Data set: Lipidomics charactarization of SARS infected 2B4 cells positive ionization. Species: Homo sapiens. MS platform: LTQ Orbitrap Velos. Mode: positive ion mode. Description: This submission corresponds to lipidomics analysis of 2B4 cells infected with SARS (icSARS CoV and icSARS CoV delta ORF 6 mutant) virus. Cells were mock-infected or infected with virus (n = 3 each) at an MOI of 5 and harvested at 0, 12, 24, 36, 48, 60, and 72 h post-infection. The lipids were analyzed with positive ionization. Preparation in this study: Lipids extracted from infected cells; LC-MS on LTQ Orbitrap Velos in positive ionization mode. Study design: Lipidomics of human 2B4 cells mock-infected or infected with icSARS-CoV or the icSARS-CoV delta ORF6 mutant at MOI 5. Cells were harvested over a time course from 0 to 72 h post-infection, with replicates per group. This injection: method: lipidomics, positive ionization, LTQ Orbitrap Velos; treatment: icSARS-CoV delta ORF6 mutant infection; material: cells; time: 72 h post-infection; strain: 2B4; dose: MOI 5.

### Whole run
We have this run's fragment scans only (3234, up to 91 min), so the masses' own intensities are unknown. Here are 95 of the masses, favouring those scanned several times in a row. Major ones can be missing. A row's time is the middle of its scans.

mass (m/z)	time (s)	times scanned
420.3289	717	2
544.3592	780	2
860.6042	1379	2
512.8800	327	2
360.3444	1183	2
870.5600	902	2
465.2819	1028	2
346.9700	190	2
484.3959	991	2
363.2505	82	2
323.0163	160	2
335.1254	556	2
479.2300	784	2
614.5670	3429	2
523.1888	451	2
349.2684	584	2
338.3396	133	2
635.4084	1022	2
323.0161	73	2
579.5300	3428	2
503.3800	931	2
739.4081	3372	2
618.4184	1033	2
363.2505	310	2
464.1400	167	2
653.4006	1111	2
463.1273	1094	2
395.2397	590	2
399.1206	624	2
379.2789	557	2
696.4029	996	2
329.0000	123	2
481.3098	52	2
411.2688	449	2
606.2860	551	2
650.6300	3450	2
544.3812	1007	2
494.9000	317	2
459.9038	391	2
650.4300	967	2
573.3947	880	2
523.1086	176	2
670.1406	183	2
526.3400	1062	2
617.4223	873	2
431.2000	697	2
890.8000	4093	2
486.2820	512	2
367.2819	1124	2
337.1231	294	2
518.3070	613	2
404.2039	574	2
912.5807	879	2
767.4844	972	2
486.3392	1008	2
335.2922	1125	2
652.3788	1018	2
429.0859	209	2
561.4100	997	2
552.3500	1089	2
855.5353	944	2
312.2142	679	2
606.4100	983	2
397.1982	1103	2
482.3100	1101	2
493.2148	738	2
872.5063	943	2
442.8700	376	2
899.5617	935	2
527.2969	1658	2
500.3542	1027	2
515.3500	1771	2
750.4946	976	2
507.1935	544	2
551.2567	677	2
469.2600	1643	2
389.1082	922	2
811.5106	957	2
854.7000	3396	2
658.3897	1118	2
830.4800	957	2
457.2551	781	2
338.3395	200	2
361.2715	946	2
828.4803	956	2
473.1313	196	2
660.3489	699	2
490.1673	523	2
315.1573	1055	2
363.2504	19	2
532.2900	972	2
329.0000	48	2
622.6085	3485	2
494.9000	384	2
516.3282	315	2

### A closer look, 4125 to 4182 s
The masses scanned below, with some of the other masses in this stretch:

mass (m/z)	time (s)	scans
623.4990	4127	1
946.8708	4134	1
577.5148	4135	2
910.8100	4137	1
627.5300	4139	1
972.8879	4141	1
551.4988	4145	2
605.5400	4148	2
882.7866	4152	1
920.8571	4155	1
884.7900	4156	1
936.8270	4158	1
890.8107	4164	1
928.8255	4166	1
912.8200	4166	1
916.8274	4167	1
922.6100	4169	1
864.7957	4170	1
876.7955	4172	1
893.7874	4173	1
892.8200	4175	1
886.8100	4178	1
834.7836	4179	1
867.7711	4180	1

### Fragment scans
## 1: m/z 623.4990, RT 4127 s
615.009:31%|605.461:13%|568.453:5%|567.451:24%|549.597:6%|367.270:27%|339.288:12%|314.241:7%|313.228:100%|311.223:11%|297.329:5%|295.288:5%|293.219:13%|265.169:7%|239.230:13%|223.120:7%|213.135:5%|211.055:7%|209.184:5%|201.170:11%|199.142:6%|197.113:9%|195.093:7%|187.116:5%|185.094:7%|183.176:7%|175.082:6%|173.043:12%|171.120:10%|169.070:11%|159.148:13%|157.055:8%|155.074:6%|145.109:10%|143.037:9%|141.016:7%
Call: Composition C41H67O4+; not identified further. A better scan would help confirm this. Much of the strong signal is not assigned to this ion.

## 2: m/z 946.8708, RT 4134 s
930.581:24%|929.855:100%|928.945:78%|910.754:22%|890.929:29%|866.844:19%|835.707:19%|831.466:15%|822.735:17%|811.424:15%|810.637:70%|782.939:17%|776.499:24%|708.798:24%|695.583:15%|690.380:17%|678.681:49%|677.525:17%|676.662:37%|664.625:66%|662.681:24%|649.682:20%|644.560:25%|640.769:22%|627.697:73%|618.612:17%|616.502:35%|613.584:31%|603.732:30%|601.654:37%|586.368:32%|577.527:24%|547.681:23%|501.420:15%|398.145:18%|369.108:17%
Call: Ion formula probably C60H116NO6+.

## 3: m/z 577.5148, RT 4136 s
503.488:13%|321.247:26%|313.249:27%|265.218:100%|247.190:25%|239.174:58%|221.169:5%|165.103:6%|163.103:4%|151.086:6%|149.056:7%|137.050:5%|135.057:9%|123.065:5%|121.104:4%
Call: Ion formula probably C37H69O4+. A better scan would help confirm this.
Assigned peaks: 313.249 C22H33O+; 265.218 C17H29O2+; 247.190 C13H27O4+; 123.065 C4H11O4+

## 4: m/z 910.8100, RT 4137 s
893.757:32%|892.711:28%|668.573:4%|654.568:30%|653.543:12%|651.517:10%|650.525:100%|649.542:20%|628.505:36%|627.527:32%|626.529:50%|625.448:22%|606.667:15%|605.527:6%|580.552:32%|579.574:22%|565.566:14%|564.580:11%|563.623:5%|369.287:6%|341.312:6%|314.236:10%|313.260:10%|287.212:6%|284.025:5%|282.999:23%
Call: Ion formula probably C59H108NO5+. This ion alone may not settle the call.

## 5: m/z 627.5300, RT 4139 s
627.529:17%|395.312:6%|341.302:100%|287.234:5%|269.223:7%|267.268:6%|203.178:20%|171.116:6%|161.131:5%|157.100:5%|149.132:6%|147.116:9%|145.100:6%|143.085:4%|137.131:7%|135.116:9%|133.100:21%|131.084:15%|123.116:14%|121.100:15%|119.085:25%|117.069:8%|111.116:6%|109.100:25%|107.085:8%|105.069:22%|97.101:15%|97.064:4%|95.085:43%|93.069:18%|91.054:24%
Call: Ion formula probably C41H71O4+.
Assigned peaks: 627.529 precursor; 395.312 C24H43O4+; 341.302 C21H41O3+; 287.234 C20H31O+; 269.223 C20H29+; 267.268 C18H35O+; 203.178 C15H23+; 171.116 C13H15+; 161.131 C12H17+; 157.100 C12H13+; 149.132 C11H17+; 147.116 C11H15+; 145.100 C11H13+; 143.085 C11H11+; 137.131 C10H17+; 135.116 C10H15+; 133.100 C10H13+; 131.084 C10H11+; 123.116 C9H15+; 121.100 C9H13+; 119.085 C9H11+; 117.069 C9H9+; 111.116 C8H15+; 109.100 C8H13+; 107.085 C8H11+; 105.069 C8H9+; 97.101 C7H13+; 97.064 C6H9O+; 95.085 C7H11+; 93.069 C7H9+; 91.054 C7H7+

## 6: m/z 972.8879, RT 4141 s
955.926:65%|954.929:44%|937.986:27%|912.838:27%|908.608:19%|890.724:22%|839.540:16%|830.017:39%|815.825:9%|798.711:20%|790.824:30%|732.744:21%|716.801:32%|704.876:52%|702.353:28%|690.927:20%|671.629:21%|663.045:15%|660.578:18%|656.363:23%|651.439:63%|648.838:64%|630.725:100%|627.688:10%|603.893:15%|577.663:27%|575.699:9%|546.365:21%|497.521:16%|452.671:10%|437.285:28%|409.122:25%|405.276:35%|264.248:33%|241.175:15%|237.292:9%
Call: Ion formula probably C62H118NO6+.

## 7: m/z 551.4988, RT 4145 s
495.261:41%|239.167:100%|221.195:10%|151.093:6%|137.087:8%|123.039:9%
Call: Composition C35H67O4+; not identified further. A better scan would help confirm this.

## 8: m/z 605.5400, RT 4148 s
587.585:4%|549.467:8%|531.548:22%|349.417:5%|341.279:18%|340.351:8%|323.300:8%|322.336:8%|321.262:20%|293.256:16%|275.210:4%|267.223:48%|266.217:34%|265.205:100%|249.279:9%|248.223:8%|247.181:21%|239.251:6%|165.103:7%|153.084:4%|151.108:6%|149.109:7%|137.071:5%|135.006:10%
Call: Composition C39H73O4+; not identified further. A better scan would help confirm this.

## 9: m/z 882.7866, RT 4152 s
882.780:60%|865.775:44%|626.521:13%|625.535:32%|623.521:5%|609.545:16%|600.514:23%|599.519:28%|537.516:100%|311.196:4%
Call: Ion formula probably C57H104NO5+.
Assigned peaks: 882.780 precursor; 609.545 C38H73O5+; 537.516 C35H69O3+; 311.196 C21H27O2+

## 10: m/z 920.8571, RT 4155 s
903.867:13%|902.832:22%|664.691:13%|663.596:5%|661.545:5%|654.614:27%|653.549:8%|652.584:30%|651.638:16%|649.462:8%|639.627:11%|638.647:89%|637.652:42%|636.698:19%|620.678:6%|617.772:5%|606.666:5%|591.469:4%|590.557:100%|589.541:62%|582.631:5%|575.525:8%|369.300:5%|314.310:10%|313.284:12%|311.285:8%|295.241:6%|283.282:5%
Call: Ion formula probably C58H114NO6+. Likely class: Glycerolipids.
Assigned peaks: 664.691 C44H90NO2+; 663.596 C42H79O5+; 652.584 C40H78NO5+; 639.627 C41H83O4+; 638.647 C41H84NO3+; 637.652 C42H85O3+; 636.698 C43H90NO+; 589.541 C35H73O6+; 575.525 C34H71O6+; 369.300 C22H41O4+; 313.284 C23H37+; 295.241 C22H31+

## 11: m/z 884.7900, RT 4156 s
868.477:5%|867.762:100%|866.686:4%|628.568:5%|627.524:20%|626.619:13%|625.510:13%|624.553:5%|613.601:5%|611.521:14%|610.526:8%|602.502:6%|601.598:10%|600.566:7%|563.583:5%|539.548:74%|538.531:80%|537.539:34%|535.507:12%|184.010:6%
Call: Ion formula probably C57H104NO5+. The selected precursor is its M+2 isotope peak.

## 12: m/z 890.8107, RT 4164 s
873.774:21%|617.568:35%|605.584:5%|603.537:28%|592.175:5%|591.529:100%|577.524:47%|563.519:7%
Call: Composition C56H108NO6+; not identified further. Likely class: Glycerolipids.
Assigned peaks: 617.568 C37H77O6+; 605.584 C40H77O3+; 603.537 C39H71O4+; 591.529 C38H71O4+

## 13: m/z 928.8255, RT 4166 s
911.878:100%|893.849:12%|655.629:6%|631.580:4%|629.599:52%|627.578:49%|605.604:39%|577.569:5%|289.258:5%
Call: Ion formula probably C59H110NO6+.
Assigned peaks: 655.629 C45H83O2+; 631.580 C38H79O6+; 629.599 C39H81O5+; 605.604 C44H77+; 577.569 C42H73+

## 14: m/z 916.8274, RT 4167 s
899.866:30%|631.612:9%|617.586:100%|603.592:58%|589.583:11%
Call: Ion formula probably C58H110NO6+.
Assigned peaks: 617.586 C41H77O3+; 589.583 C40H77O2+

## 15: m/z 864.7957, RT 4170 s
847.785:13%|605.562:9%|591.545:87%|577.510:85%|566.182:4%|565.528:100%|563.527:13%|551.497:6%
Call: Composition C54H106NO6+; not identified further. A better scan would help confirm this.

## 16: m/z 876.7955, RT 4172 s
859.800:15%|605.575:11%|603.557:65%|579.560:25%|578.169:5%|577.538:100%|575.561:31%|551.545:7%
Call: Ion formula probably C55H106NO6+.
Assigned peaks: 603.557 C36H75O6+

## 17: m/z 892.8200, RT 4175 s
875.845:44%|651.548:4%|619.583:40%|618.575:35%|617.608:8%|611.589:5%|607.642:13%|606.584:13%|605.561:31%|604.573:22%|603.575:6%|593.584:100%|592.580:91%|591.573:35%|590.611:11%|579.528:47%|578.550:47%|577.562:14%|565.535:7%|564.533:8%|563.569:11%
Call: Ion formula probably C56H110NO6+. A better scan would help confirm this.
Assigned peaks: 651.548 C40H75O6+; 618.575 C40H76NO3+; 611.589 C39H79O4+; 607.642 C41H83O2+; 606.584 C39H76NO3+; 603.575 C40H75O3+; 593.584 C39H77O3+; 591.573 C39H75O3+; 579.528 C37H71O4+; 578.550 C37H72NO3+; 564.533 C36H70NO3+; 563.569 C38H75O2+

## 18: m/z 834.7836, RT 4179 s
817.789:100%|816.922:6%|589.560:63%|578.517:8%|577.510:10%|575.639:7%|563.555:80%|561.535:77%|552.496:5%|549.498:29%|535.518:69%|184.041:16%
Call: Ion formula probably C53H104NO5+. A better scan would help confirm this.

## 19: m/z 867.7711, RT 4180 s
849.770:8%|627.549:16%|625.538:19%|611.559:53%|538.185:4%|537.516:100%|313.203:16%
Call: Ion formula probably C57H103O5+. A better scan would help confirm this.
Assigned peaks: 849.770 C57H101O4+ (H2O lost); 611.559 C38H75O5+; 537.516 C35H69O3+; 313.203 C17H29O5+

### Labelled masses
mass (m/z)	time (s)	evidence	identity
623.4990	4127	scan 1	probably C41H67O4+ (the spectrum may be mixed)
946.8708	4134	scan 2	tentatively C60H116NO6+
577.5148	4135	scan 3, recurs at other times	tentatively C37H69O4+ (perhaps background, or a peak's tail)
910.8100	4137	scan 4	tentatively C59H108NO5+
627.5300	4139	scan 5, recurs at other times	tentatively C41H71O4+ (perhaps background, or a peak's tail)
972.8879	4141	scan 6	tentatively C62H118NO6+
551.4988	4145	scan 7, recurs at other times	probably C35H67O4+ (perhaps background, or a peak's tail)
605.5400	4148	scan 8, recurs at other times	probably C39H73O4+ (perhaps background, or a peak's tail)
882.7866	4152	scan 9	tentatively C57H104NO5+
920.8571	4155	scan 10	tentatively C58H114NO6+
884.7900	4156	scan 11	perhaps an isotope peak of C57H104NO5+
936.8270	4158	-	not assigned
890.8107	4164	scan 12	C56H108NO6+
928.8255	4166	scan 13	tentatively C59H110NO6+
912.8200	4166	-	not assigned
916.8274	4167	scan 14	tentatively C58H110NO6+
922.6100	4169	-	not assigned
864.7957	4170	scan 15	probably C54H106NO6+
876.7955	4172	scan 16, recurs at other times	tentatively C55H106NO6+ (perhaps background, or a peak's tail)
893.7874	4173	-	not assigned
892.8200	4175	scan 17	tentatively C56H110NO6+
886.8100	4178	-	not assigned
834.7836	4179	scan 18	tentatively C53H104NO5+
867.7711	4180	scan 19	tentatively C57H103O5+